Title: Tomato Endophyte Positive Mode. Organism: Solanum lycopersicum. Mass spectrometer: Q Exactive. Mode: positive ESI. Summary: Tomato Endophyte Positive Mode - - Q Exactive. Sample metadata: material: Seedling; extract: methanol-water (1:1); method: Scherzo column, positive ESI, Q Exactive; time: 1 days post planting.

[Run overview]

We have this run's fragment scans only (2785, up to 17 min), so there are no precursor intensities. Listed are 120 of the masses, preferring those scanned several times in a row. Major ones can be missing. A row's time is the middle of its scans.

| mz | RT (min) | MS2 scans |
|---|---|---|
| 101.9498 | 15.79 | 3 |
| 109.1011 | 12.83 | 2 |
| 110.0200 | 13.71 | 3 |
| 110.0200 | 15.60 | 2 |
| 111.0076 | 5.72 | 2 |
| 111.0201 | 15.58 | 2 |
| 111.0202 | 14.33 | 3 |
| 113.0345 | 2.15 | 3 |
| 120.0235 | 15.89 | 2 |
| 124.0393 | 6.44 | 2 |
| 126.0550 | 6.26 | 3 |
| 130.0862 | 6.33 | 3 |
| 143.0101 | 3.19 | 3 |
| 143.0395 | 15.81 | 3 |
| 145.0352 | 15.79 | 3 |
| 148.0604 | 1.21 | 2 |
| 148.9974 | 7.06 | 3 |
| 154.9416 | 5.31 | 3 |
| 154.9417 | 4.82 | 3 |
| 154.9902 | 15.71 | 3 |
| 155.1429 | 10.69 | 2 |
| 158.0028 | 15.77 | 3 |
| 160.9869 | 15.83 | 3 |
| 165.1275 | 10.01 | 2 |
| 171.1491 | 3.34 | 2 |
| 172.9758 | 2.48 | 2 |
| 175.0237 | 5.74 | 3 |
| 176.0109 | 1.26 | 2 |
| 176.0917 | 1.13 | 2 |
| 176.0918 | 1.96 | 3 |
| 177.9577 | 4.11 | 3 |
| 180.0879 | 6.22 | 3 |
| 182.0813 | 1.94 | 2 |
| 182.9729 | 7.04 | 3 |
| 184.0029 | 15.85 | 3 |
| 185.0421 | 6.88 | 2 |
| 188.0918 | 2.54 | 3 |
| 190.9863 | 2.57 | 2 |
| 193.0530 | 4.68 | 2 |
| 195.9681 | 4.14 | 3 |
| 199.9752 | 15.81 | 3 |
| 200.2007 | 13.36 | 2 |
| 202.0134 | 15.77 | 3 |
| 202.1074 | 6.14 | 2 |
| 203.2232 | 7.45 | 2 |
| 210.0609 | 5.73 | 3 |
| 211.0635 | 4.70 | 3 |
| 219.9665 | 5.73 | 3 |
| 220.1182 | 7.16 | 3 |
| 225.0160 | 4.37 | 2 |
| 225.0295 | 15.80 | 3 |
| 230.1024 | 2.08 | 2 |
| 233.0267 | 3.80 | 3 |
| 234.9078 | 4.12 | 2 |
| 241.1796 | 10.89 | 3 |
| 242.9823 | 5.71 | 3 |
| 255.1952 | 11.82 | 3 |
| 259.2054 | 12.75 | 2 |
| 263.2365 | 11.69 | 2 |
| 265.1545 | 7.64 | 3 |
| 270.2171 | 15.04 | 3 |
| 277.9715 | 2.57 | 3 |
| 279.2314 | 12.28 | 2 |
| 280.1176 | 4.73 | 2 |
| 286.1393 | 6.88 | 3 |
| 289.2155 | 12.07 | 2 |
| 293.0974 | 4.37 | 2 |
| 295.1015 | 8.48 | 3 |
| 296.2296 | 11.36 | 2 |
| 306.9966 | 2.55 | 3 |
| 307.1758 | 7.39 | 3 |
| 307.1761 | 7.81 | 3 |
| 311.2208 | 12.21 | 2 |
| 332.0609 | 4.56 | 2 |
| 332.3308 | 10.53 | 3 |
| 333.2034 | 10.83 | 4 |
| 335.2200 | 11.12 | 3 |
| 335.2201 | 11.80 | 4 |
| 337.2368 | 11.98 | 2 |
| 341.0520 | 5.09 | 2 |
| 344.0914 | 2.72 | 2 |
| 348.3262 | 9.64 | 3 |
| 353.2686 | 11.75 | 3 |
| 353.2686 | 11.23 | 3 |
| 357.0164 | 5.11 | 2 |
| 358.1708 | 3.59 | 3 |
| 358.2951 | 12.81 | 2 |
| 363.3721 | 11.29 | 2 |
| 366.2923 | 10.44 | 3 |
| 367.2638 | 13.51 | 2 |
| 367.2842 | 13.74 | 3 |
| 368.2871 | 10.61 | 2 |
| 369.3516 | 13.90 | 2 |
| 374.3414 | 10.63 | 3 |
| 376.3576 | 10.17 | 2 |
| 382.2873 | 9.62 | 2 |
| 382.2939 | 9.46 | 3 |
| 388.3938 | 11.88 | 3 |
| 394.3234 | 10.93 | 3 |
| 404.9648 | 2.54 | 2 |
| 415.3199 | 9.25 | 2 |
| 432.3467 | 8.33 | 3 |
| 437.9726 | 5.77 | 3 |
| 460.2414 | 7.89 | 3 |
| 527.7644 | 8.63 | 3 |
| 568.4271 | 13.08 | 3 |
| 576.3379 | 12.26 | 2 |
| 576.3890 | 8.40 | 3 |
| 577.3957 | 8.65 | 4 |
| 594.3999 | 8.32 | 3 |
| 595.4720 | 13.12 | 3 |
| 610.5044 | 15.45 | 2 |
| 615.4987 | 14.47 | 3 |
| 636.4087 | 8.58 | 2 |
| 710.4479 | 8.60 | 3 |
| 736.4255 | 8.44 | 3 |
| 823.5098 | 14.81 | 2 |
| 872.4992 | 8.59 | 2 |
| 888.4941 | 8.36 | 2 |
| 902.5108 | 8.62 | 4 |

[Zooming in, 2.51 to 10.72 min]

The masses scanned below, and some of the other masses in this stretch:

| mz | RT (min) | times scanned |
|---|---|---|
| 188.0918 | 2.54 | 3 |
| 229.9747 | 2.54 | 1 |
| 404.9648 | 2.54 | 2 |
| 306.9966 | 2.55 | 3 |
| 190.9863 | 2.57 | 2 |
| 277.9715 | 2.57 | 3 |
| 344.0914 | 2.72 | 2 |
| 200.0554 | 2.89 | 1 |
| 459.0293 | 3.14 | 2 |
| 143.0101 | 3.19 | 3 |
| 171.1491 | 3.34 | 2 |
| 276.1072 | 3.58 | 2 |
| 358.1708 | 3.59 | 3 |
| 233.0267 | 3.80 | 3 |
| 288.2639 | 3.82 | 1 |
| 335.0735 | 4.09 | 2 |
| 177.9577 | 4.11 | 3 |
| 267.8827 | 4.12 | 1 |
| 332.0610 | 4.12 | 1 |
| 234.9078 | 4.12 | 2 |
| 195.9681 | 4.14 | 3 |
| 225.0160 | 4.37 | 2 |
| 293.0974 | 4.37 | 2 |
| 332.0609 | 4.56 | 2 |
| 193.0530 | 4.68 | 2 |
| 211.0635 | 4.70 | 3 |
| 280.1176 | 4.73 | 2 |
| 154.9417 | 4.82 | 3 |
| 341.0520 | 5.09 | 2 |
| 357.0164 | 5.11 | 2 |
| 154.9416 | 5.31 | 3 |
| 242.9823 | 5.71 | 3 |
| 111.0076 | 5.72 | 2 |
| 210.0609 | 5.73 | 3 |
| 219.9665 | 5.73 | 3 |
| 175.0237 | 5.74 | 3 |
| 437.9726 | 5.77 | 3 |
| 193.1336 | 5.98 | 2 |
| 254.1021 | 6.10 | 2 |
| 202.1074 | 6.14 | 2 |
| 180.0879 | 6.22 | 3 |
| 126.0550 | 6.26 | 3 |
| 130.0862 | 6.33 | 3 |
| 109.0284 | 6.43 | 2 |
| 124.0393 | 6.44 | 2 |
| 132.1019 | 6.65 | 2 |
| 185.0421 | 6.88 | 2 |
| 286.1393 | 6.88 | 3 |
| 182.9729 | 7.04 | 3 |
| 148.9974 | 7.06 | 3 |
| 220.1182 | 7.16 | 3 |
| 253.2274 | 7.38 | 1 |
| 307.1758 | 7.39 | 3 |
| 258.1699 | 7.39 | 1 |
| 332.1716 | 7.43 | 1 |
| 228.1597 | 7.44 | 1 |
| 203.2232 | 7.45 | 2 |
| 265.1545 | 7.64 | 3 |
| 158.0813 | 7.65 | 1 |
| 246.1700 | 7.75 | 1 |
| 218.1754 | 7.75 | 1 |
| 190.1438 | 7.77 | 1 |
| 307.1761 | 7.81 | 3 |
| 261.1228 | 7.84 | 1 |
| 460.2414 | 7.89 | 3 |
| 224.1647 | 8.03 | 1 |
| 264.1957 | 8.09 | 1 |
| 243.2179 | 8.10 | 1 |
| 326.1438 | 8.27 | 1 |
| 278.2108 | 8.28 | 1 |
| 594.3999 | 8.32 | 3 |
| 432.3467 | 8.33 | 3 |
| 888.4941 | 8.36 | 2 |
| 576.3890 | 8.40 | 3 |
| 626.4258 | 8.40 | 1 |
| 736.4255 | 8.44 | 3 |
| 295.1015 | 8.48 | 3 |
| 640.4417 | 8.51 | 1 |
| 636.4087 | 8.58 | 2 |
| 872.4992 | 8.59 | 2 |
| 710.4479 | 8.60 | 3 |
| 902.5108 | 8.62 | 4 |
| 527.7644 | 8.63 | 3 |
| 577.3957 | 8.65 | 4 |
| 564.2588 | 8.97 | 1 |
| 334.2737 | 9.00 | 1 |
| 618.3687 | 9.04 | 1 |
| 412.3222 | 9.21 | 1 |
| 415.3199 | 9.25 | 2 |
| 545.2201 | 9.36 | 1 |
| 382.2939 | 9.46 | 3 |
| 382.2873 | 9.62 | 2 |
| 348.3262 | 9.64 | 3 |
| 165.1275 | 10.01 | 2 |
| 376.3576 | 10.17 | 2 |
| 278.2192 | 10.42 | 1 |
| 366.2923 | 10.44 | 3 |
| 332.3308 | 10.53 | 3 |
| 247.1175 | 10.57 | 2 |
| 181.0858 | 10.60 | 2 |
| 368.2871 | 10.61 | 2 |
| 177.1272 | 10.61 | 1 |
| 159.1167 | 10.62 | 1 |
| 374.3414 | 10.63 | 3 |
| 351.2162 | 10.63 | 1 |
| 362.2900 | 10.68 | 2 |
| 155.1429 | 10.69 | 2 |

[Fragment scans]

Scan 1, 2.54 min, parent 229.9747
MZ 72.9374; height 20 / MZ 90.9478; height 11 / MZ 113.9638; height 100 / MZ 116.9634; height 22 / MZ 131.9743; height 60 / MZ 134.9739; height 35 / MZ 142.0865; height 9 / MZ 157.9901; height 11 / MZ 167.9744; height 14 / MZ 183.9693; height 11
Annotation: Reads as inorganic or metal-containing ion. Confidence 0.80.

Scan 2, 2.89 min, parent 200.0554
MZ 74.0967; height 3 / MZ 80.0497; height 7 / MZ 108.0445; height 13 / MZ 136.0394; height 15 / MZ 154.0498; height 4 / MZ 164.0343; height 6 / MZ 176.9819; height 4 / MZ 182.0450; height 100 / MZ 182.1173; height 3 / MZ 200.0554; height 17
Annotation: C8H10NO5+; most likely C8H9NO5 as [M+H]+. No structure assigned. Confidence 0.97.
Peak assignments:
  200.0554 C8H10NO5+ (precursor)
  182.0450 C8H8NO4+
  164.0343 C8H6NO3+
  136.0394 C7H6NO2+
  108.0445 C6H6NO+
  80.0497 C5H6N+
Structure candidates for C8H9NO5 [M+H]+, most likely first:
  3-hydroxy-4,5-bis(hydroxymethyl)pyridine-2-carboxylic acid, O=C(O)c1ncc(CO)c(CO)c1O, p=0.14
  not listed, p=0.86

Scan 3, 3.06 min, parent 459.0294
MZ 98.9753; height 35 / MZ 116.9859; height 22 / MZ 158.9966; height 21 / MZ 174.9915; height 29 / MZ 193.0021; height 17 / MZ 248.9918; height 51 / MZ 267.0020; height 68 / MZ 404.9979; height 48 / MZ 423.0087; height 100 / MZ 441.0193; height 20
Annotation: Formula C10H20O16P2 ([M+H]+), rings plus double bonds: 2. No structure assigned.
Peak assignments:
  441.0193 C10H19O15P2+
  423.0087 C10H17O14P2+
  404.9979 C10H15O13P2+
  267.0020 C4H13O9P2+
  248.9918 C4H11O8P2+
  193.0021 C2H11O6P2+
  174.9915 C2H9O5P2+
  158.9966 C2H9O4P2+
  116.9859 H7O3P2+

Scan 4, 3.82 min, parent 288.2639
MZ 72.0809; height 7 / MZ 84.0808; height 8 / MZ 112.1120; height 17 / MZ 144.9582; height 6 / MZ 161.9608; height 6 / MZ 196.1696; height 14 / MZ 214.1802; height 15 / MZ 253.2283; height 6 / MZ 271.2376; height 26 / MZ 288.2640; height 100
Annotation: C15H34N3O2+; most likely C15H33N3O2 as [M+H]+. No structure assigned. Confidence 0.92.
Peak assignments:
  288.2640 C15H34N3O2+ (precursor)
  271.2376 C15H31N2O2+
  253.2283 C15H29N2O+
  214.1802 C12H24NO2+
  196.1696 C12H22NO+
  112.1120 C7H14N+
  84.0808 C5H10N+
  72.0809 C4H10N+

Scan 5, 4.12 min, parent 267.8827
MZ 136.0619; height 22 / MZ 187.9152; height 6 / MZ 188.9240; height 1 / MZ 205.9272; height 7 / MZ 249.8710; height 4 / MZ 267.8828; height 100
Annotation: Reads as inorganic or metal-containing ion. Confidence 0.80.

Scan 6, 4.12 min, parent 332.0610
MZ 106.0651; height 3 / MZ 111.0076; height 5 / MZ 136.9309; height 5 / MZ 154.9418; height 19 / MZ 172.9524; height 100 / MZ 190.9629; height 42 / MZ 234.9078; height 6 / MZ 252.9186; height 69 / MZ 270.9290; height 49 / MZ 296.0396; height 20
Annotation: Best ion formula, uncertain: C12H14NO10+. A better scan would help confirm this. Some main peaks are unassigned, so the spectrum may be mixed.

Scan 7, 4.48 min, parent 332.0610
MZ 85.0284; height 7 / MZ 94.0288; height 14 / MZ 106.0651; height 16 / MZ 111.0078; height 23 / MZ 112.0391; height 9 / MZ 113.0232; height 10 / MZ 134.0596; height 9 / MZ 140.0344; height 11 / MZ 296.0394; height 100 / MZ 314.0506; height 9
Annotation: The ion is C12H14NO10+. Confidence 0.92.
Peak assignments:
  314.0506 C12H12NO9+
  296.0394 C12H10NO8+
  140.0344 C6H6NO3+
  134.0596 C8H8NO+
  113.0232 C5H5O3+
  112.0391 C5H6NO2+
  111.0078 C5H3O3+
  106.0651 C7H8N+
  94.0288 C5H4NO+
  85.0284 C4H5O2+

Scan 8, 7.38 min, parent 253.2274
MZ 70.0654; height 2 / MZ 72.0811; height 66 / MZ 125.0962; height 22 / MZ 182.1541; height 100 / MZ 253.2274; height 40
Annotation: The ion is C15H29N2O+. Confidence 0.97.
Peak assignments:
  253.2274 C15H29N2O+ (precursor)
  182.1541 C11H20NO+
  125.0962 C8H13O+
  72.0811 C4H10N+

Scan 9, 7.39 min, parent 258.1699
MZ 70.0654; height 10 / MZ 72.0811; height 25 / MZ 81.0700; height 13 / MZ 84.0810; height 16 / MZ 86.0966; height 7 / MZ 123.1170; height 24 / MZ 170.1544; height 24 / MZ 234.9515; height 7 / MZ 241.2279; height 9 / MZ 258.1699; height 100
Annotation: Best ion formula, uncertain: C13H24NO4+. A better scan would help confirm this. Confidence 0.86.
Peak assignments:
  258.1699 C13H24NO4+ (precursor)
  170.1544 C10H20NO+
  123.1170 C9H15+
  86.0966 C5H12N+
  84.0810 C5H10N+
  81.0700 C6H9+
  72.0811 C4H10N+
  70.0654 C4H8N+
Structure candidates for C13H23NO4 [M+H]+, most likely first:
  CN1C(C)(C)CC(OC(=O)CC(=O)O)CC1(C)C, p=0.16
  not listed, p=0.84

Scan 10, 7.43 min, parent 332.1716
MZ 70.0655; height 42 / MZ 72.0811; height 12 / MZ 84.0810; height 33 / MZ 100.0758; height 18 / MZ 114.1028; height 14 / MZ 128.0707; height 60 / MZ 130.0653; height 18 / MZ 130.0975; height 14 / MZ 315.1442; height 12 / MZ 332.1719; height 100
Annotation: Best ion formula, uncertain: C16H22N5O3+. Confidence 0.70. Likely class: Carboxylic acids and derivatives.
Peak assignments:
  332.1719 C16H22N5O3+ (precursor)
  315.1442 C16H19N4O3+
  130.0975 C5H12N3O+
  130.0653 C9H8N+
  128.0707 C6H10NO2+
  114.1028 C5H12N3+
  100.0758 C5H10NO+
  84.0810 C5H10N+
  72.0811 C4H10N+
  70.0655 C4H8N+

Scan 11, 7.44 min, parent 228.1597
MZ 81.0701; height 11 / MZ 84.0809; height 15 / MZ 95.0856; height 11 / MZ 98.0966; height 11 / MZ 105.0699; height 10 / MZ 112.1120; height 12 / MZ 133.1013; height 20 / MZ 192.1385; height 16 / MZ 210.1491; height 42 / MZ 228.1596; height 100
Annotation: Best ion formula, uncertain: C12H22NO3+. Confidence 0.84.
Peak assignments:
  228.1596 C12H22NO3+ (precursor)
  210.1491 C12H20NO2+
  192.1385 C12H18NO+
  133.1013 C10H13+
  112.1120 C7H14N+
  105.0699 C8H9+
  98.0966 C6H12N+
  95.0856 C7H11+
  84.0809 C5H10N+
  81.0701 C6H9+

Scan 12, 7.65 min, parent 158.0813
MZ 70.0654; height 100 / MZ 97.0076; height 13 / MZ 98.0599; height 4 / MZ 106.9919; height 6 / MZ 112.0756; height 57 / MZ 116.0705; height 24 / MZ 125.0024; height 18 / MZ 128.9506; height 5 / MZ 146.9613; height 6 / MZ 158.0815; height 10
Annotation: Likely N-acetylproline, CC(=O)N1CCCC1C(=O)O (C7H11NO3, [M+H]+). Confidence 0.78. Likely class: Carboxylic acids and derivatives.
Peak assignments:
  158.0815 C7H12NO3+ (precursor)
  116.0705 C5H10NO2+
  112.0756 C6H10NO+
  70.0654 C4H8N+ pyrrolinium (proline/pyrrolidine immonium)
Structure candidates for C7H11NO3 [M+H]+, most likely first:
  N-acetylproline, CC(=O)N1CCCC1C(=O)O, p=0.78
  2-acetamidopent-4-enoic acid, C=CCC(NC(C)=O)C(=O)O, p=0.03
  not listed, p=0.19

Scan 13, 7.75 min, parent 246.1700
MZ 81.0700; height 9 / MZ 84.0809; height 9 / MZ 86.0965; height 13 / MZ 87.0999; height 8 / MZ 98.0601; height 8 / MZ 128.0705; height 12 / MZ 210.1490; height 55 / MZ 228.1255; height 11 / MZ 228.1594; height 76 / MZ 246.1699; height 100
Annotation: The ion is C12H24NO4+. Confidence 0.98.
Peak assignments:
  246.1699 C12H24NO4+ (precursor)
  228.1594 C12H22NO3+
  210.1490 C12H20NO2+
  128.0705 C6H10NO2+
  98.0601 C5H8NO+
  86.0965 C5H12N+
  84.0809 C5H10N+
  81.0700 C6H9+

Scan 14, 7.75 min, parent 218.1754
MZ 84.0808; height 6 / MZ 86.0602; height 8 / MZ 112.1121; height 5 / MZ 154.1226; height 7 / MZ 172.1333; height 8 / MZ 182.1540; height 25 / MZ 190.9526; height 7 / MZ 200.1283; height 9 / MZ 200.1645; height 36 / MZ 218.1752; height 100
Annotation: C11H24NO3+; most likely C11H23NO3 as [M+H]+. No structure assigned. Confidence 0.96.
Peak assignments:
  218.1752 C11H24NO3+ (precursor)
  200.1645 C11H22NO2+
  182.1540 C11H20NO+
  172.1333 C9H18NO2+
  154.1226 C9H16NO+
  112.1121 C7H14N+
  86.0602 C4H8NO+
  84.0808 C5H10N+
Structure candidates for C11H23NO3 [M+H]+, most likely first:
  9-(2-hydroxyethylamino)nonanoic acid, O=C(O)CCCCCCCCNCCO, p=0.35
  8-(3-hydroxypropylamino)octanoic acid, O=C(O)CCCCCCCNCCCO, p=0.03
  not listed, p=0.62

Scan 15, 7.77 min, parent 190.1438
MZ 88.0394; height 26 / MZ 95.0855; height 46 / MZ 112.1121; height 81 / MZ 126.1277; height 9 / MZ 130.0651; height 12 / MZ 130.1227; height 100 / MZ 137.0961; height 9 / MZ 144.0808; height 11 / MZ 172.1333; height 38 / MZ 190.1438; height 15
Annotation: C9H20NO3+; most likely C9H19NO3 as [M+H]+. No structure assigned. Confidence 0.98.
Peak assignments:
  190.1438 C9H20NO3+ (precursor)
  172.1333 C9H18NO2+
  137.0961 C9H13O+
  130.1227 C7H16NO+
  126.1277 C8H16N+
  112.1121 C7H14N+
  95.0855 C7H11+
  88.0394 C3H6NO2+
Structure candidates for C9H19NO3 [M+H]+, most likely first:
  CCCCCC(O)C(N)CC(=O)O (in silico), p=0.19
  CCCCC(O)CC(N)CC(=O)O (in silico), p=0.03
  not listed, p=0.78

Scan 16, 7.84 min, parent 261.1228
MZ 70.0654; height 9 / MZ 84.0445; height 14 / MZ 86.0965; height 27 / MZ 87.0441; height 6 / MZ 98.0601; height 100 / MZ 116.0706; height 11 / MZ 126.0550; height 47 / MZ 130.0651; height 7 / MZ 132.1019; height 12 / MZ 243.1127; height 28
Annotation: Best ion formula, uncertain: C14H17N2O3+. Confidence 0.69.
Peak assignments:
  243.1127 C14H15N2O2+
  130.0651 C9H8N+
  126.0550 C6H8NO2+
  116.0706 C5H10NO2+
  98.0601 C5H8NO+
  87.0441 C4H7O2+
  86.0965 C5H12N+
  84.0445 C4H6NO+
  70.0654 C4H8N+

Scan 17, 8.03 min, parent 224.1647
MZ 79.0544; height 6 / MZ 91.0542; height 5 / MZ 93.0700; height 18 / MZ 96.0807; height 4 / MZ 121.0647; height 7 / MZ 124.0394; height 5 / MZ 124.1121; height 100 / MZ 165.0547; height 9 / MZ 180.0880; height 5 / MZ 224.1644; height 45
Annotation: [M+H]+ of C13H21NO2. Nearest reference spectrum Tropigline, CC=C(C)C(=O)OC1CC2CCC(C1)N2C; the fit is partial, so an isomer is as likely.
Peak assignments:
  224.1644 C13H22NO2+ (precursor)
  124.1121 C8H14N+
  96.0807 C6H10N+
  93.0700 C7H9+
  91.0542 C7H7+

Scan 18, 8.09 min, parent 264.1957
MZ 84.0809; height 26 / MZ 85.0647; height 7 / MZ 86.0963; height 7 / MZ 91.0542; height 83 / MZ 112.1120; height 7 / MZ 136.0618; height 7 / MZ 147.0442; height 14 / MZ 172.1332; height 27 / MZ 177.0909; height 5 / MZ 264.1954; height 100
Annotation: The ion is C16H26NO2+. Confidence 0.97.
Peak assignments:
  264.1954 C16H26NO2+ (precursor)
  177.0909 C11H13O2+
  172.1332 C9H18NO2+
  112.1120 C7H14N+
  91.0542 C7H7+
  86.0963 C5H12N+
  85.0647 C5H9O+
  84.0809 C5H10N+

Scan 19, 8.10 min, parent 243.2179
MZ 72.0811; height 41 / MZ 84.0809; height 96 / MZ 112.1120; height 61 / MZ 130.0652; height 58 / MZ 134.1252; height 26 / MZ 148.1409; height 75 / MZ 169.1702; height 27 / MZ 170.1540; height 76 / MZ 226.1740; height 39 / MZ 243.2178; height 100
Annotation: C12H27N4O+; most likely C12H26N4O as [M+H]+. No structure assigned. A better scan would help confirm this. Confidence 0.72.
Peak assignments:
  243.2178 C12H27N4O+ (precursor)
  170.1540 C10H20NO+
  169.1702 C10H21N2+
  130.0652 C9H8N+
  112.1120 C7H14N+
  84.0809 C5H10N+
  72.0811 C4H10N+

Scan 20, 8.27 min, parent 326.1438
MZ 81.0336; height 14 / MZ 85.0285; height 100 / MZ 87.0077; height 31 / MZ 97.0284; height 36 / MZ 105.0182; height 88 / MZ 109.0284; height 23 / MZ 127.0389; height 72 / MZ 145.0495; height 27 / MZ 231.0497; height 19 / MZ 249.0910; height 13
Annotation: C12H24NO9+; most likely C12H20O9 as [M+NH4]+. No structure assigned. Confidence 0.97. Likely class: Organooxygen compounds.
Peak assignments:
  231.0497 C9H11O7+
  145.0495 C6H9O4+
  127.0389 C6H7O3+
  109.0284 C6H5O2+
  105.0182 C3H5O4+
  97.0284 C5H5O2+
  87.0077 C3H3O3+
  85.0285 C4H5O2+
  81.0336 C5H5O+
Structure candidates for C12H20O9 [M+NH4]+, most likely first:
  CC(C)OC1OC(COC(=O)CC(=O)O)C(O)C(O)C1O (in silico), p=0.15
  CCCOC1OC(COC(=O)CC(=O)O)C(O)C(O)C1O (in silico), p=0.07
  not listed, p=0.78

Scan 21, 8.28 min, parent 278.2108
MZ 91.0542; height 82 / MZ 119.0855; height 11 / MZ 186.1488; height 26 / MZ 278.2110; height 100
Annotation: C17H28NO2+; most likely C17H28NO2 as [M]+. No structure assigned. Confidence 0.89. Likely class: Benzene and substituted derivatives.
Peak assignments:
  278.2110 C17H28NO2+ (precursor)
  186.1488 C10H20NO2+
  119.0855 C9H11+
  91.0542 C7H7+
Structure candidates for C17H28NO2 [M]+, most likely first:
  C[N+](C)(CCCCCCCC(=O)O)Cc1ccccc1 (in silico), p=0.24
  not listed, p=0.76

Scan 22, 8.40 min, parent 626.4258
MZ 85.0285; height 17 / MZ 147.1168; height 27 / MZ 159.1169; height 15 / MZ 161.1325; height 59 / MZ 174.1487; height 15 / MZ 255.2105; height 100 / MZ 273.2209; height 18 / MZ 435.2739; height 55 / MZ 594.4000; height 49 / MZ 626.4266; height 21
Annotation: C34H60NO9+; most likely C34H59NO9 as [M+H]+. No structure assigned. Confidence 0.91. Likely class: Steroids and steroid derivatives.
Peak assignments:
  626.4266 C34H60NO9+ (precursor)
  594.4000 C33H56NO8+
  435.2739 C25H39O6+
  273.2209 C19H29O+
  255.2105 C19H27+
  174.1487 C9H20NO2+
  161.1325 C12H17+
  159.1169 C12H15+
  147.1168 C11H15+
  85.0285 C4H5O2+

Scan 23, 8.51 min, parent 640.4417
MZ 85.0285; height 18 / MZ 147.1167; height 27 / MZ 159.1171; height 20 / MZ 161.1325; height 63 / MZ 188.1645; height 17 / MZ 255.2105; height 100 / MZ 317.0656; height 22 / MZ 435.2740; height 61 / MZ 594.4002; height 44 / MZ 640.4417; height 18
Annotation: Best ion formula, uncertain: C35H62NO9+. Confidence 0.74.
Peak assignments:
  640.4417 C35H62NO9+ (precursor)
  594.4002 C33H56NO8+
  435.2740 C25H39O6+
  255.2105 C19H27+
  188.1645 C10H22NO2+
  161.1325 C12H17+
  159.1171 C12H15+
  147.1167 C11H15+
  85.0285 C4H5O2+

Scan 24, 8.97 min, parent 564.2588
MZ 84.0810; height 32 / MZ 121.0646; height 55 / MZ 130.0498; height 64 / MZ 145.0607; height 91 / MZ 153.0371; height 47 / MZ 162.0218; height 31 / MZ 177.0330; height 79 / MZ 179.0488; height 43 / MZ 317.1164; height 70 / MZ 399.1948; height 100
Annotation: By mass alone: 145.0607 C5H9N2O3+, 130.0498 C5H8NO3+, 84.0810 C5H10N+. No confident formula. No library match.

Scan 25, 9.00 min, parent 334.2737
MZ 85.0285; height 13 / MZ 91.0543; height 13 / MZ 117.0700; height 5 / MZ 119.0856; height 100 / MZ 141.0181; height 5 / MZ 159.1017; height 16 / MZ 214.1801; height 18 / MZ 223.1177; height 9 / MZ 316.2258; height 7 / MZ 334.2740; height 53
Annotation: C21H36NO2+; most likely C21H36NO2 as [M]+. No structure assigned. Confidence 0.73. Likely class: Benzene and substituted derivatives.
Peak assignments:
  334.2740 C21H36NO2+ (precursor)
  214.1801 C12H24NO2+
  119.0856 C9H11+
  117.0700 C9H9+
  91.0543 C7H7+
  85.0285 C4H5O2+
Structure candidates for C21H36NO2 [M]+, most likely first:
  CCc1ccc(C[N+](C)(C)CCCCCCCCCC(=O)O)cc1 (in silico), p=0.13
  not listed, p=0.87

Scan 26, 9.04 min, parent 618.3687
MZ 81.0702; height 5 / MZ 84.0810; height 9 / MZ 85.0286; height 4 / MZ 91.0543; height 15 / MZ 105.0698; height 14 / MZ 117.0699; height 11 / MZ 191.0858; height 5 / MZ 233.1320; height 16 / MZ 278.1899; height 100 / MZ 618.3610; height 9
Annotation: Ranked ion formulas (unconfirmed): C27H56NO14+, score 0.83. Under C27H56NO14+: assigned ions: 278.1899 C20H24N+, 233.1320 C18H17+, 191.0858 C15H11+, 117.0699 C9H9+, 105.0698 C8H9+, 91.0543 C7H7+, 85.0286 C4H5O2+, 81.0702 C6H9+. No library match.

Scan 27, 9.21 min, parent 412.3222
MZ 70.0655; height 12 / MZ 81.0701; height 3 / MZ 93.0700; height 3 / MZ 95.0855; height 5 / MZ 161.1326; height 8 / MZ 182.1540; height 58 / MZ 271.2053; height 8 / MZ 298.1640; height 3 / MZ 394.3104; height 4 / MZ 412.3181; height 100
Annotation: Ranked ion formulas (unconfirmed): C27H42NO2+, score 0.83. Under C27H42NO2+: fragment formulas: 394.3104 C27H40NO+, 271.2053 C19H27O+, 182.1540 C11H20NO+, 161.1326 C12H17+, 95.0855 C7H11+, 93.0700 C7H9+, 81.0701 C6H9+, 70.0655 C4H8N+. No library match.

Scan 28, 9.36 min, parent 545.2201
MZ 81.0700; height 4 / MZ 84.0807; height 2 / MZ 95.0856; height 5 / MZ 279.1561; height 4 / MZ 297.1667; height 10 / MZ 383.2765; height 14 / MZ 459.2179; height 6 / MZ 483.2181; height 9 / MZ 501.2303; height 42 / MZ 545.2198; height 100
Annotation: Mass differences fit CO2 to 501.2303. By mass alone: 95.0856 C7H11+, 84.0807 C5H10N+, 81.0700 C6H9+. No confident formula. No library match.

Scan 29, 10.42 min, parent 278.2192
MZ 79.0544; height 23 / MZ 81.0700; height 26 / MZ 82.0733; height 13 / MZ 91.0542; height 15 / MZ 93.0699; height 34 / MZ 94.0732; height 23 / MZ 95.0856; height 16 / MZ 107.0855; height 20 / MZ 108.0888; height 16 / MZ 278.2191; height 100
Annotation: C18H29O2+; most likely C18H28O2 as [M+H]+. No structure assigned. Confidence 0.75. Likely class: Prenol lipids. The selected precursor is its M+1 isotope peak.

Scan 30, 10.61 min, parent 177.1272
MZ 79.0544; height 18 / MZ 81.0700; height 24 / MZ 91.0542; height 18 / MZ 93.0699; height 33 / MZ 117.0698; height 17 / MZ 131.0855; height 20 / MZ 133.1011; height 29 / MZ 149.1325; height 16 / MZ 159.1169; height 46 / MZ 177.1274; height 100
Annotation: The ion is C12H17O+. Confidence 1.00.
Peak assignments:
  177.1274 C12H17O+ (precursor)
  159.1169 C12H15+
  149.1325 C11H17+
  133.1011 C10H13+
  131.0855 C10H11+
  117.0698 C9H9+
  93.0699 C7H9+
  91.0542 C7H7+
  81.0700 C6H9+
  79.0544 C6H7+

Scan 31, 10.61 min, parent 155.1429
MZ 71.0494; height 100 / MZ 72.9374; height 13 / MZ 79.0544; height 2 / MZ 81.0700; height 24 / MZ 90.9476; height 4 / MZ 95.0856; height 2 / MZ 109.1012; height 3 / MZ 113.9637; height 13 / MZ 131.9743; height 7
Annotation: C10H19O+; most likely C10H18O as [M+H]+. No structure assigned. Confidence 0.99.
Peak assignments:
  81.0700 C6H9+
  71.0494 C4H7O+
Structure candidates for C10H18O [M+H]+, most likely first:
  dec-3-en-2-one, CCCCCCC=CC(C)=O, p=0.36
  dec-2-enal, CCCCCCCC=CC=O, p=0.08
  Linalool, C=CC(C)(O)CCC=C(C)C, p=0.08
  not listed, p=0.48

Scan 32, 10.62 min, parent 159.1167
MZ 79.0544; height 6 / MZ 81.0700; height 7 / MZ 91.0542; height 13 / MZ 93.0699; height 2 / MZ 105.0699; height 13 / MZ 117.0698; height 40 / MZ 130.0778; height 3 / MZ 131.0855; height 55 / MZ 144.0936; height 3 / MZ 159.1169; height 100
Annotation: The ion is C12H15+. May be an in-source fragment. Confidence 1.00.
Peak assignments:
  159.1169 C12H15+ (precursor)
  131.0855 C10H11+
  117.0698 C9H9+
  105.0699 C8H9+
  93.0699 C7H9+
  91.0542 C7H7+
  81.0700 C6H9+
  79.0544 C6H7+

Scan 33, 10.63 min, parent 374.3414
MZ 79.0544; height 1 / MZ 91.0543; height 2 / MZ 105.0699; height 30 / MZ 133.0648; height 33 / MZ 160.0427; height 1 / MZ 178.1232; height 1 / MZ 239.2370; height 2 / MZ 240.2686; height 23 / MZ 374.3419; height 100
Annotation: C25H44NO+; most likely C25H44NO as [M]+. No structure assigned. Confidence 0.80.
Peak assignments:
  374.3419 C25H44NO+ (precursor)
  240.2686 C16H34N+
  239.2370 C16H31O+
  133.0648 C9H9O+
  105.0699 C8H9+
  91.0543 C7H7+
Structure candidates for C25H44NO [M]+, most likely first:
  CCCCCCCCCCCCCC[N+](C)(C)Cc1ccc(C(C)=O)cc1 (in silico), p=0.20
  not listed, p=0.80

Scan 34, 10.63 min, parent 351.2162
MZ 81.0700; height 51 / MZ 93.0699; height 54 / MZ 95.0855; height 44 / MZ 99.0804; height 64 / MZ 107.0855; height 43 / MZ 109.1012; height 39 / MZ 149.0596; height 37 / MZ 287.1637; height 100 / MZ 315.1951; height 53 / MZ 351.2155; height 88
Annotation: The ion is C20H31O5+. Confidence 0.99.
Peak assignments:
  351.2155 C20H31O5+ (precursor)
  315.1951 C20H27O3+
  287.1637 C18H23O3+
  149.0596 C9H9O2+
  109.1012 C8H13+
  107.0855 C8H11+
  99.0804 C6H11O+
  95.0855 C7H11+
  93.0699 C7H9+
  81.0700 C6H9+

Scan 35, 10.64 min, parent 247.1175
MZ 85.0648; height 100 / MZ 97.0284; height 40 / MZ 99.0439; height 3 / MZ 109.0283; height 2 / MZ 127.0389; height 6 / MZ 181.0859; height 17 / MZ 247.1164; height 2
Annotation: The ion is C11H19O6+. Confidence 0.99.
Peak assignments:
  247.1164 C11H19O6+ (precursor)
  181.0859 C10H13O3+
  127.0389 C6H7O3+
  97.0284 C5H5O2+
  85.0648 C5H9O+

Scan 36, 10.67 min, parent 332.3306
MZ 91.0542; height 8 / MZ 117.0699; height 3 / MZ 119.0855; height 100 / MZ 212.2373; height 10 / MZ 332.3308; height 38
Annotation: The ion is C23H42N+. Confidence 1.00. Likely class: Benzene and substituted derivatives.
Peak assignments:
  332.3308 C23H42N+ (precursor)
  212.2373 C14H30N+
  119.0855 C9H11+
  91.0542 C7H7+

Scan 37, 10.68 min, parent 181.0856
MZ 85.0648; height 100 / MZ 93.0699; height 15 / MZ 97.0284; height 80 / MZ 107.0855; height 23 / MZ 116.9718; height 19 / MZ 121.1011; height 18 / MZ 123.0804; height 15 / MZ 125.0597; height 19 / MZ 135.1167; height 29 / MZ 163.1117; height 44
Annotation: The ion is C10H13O3+. Confidence 0.99.
Peak assignments:
  125.0597 C7H9O2+
  123.0804 C8H11O+
  107.0855 C8H11+
  97.0284 C5H5O2+
  93.0699 C7H9+
  85.0648 C5H9O+

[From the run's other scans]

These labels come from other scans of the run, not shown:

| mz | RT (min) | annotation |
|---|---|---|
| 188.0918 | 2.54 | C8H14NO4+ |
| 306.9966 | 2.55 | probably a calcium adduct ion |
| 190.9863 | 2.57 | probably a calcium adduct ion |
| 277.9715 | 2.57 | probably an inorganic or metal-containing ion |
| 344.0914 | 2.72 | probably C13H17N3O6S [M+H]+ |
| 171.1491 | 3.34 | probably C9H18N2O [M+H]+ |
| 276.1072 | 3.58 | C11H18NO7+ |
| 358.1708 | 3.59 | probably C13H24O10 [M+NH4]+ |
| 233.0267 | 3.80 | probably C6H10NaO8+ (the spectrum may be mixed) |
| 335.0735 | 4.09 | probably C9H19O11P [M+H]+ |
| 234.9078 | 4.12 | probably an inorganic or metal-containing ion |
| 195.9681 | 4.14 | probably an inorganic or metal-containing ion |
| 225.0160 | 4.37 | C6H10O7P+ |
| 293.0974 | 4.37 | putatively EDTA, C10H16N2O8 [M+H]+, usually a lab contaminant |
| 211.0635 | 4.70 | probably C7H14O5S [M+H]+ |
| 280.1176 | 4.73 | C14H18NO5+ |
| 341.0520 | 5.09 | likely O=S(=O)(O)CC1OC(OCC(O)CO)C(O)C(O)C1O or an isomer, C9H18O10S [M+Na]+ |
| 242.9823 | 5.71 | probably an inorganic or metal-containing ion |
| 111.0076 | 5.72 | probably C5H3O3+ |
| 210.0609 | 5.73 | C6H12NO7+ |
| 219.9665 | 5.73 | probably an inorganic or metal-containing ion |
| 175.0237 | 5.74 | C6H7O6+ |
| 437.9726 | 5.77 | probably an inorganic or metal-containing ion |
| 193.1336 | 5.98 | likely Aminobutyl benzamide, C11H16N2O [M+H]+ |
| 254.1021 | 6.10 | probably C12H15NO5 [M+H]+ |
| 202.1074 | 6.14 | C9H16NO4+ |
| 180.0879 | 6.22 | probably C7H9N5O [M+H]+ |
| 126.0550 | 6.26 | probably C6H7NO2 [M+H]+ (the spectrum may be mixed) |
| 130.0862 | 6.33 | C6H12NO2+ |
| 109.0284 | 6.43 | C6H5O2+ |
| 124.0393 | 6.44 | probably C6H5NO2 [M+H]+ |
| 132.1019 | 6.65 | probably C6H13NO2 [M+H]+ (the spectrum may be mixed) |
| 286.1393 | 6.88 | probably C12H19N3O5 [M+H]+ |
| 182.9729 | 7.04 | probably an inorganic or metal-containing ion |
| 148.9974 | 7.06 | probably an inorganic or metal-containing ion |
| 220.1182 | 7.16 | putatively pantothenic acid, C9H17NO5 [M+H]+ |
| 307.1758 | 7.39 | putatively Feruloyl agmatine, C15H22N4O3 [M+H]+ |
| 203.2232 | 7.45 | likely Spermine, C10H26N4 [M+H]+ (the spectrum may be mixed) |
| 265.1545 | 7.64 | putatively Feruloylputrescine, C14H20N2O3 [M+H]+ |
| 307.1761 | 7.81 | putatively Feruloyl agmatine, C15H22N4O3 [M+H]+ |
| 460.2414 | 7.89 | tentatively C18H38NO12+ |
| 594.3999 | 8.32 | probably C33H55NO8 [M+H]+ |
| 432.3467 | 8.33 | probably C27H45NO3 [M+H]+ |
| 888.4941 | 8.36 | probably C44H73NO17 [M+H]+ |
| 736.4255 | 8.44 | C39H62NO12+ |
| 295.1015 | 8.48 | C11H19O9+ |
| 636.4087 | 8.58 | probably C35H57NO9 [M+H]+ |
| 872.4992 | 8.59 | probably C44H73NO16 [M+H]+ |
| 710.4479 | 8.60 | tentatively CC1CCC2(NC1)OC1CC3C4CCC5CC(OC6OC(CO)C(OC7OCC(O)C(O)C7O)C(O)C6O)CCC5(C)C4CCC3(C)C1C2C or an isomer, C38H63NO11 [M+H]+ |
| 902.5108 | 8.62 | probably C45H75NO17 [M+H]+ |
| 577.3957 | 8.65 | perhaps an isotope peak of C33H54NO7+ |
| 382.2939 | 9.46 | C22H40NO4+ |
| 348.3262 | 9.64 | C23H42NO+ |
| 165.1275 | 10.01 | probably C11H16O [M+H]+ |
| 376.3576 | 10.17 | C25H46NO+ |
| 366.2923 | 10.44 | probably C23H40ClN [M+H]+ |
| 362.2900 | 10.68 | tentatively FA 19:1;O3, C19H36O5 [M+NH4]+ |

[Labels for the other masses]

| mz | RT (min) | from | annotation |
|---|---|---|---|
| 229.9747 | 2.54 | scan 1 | probably an inorganic or metal-containing ion |
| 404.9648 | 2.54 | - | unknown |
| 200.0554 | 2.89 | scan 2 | probably C8H9NO5 [M+H]+ |
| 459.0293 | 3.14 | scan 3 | probably C10H20O16P2 [M+H]+ |
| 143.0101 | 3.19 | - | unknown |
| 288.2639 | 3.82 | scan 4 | probably C15H33N3O2 [M+H]+ |
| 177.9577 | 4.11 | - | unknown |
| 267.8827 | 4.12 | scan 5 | probably an inorganic or metal-containing ion |
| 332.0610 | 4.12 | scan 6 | tentatively C12H14NO10+ (the spectrum may be mixed) |
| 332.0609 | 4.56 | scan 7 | C12H14NO10+ |
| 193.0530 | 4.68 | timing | probably [M+H-H2O]+ of the molecule that gives 211.0635 (C7H14O5S) |
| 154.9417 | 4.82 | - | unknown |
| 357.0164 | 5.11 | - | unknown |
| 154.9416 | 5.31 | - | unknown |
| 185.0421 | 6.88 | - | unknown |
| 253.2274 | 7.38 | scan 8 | C15H29N2O+ |
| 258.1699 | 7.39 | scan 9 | tentatively C13H24NO4+ |
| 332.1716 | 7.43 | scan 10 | tentatively C16H22N5O3+ |
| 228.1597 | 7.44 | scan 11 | tentatively C12H22NO3+ |
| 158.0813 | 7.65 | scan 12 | likely N-acetylproline, C7H11NO3 [M+H]+ |
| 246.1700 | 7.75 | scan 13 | C12H24NO4+ |
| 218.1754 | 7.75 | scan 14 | probably C11H23NO3 [M+H]+ |
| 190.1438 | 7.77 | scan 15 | probably C9H19NO3 [M+H]+ |
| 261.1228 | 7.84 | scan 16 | tentatively C14H17N2O3+ |
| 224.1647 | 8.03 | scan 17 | tentatively Tropigline or an isomer, C13H21NO2 [M+H]+ |
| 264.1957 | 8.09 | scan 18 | C16H26NO2+ |
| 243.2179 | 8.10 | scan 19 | probably C12H26N4O [M+H]+ |
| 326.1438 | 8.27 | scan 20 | probably C12H20O9 [M+NH4]+ |
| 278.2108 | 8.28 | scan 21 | probably C17H28NO2 [M]+ |
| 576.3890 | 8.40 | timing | probably [M+H-H2O]+ of the molecule that gives 594.3999 (C33H55NO8) |
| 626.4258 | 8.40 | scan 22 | probably C34H59NO9 [M+H]+ |
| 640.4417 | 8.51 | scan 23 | tentatively C35H62NO9+ |
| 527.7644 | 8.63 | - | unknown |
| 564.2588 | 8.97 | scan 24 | unknown |
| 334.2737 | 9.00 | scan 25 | probably C21H36NO2 [M]+ |
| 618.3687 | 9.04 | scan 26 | unknown |
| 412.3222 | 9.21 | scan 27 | unknown |
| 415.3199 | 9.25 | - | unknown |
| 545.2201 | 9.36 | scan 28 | unknown |
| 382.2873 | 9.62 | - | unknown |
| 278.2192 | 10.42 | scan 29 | perhaps an isotope peak of C18H29O2+ |
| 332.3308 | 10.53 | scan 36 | C23H42N+ |
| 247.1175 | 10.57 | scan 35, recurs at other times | C11H19O6+ (perhaps background, or a peak's tail) |
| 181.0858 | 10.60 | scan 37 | C10H13O3+ |
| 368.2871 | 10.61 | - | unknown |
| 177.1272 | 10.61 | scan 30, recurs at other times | C12H17O+ (perhaps background, or a peak's tail) |
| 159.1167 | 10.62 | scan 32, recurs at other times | C12H15+ (perhaps background, or a peak's tail) |
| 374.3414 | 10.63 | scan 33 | probably C25H44NO [M]+ |
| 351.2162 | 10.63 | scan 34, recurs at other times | C20H31O5+ (perhaps background, or a peak's tail) |
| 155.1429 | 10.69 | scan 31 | probably C10H18O [M+H]+ |

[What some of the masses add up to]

- At 4.70 min, 2 masses probably come from one molecule, C7H14O5S: 211.0635 [M+H]+ and 193.0530 [M+H-H2O]+.
- At 8.32 min, 2 masses probably come from one molecule, C33H55NO8: 594.3999 [M+H]+ and 576.3890 [M+H-H2O]+.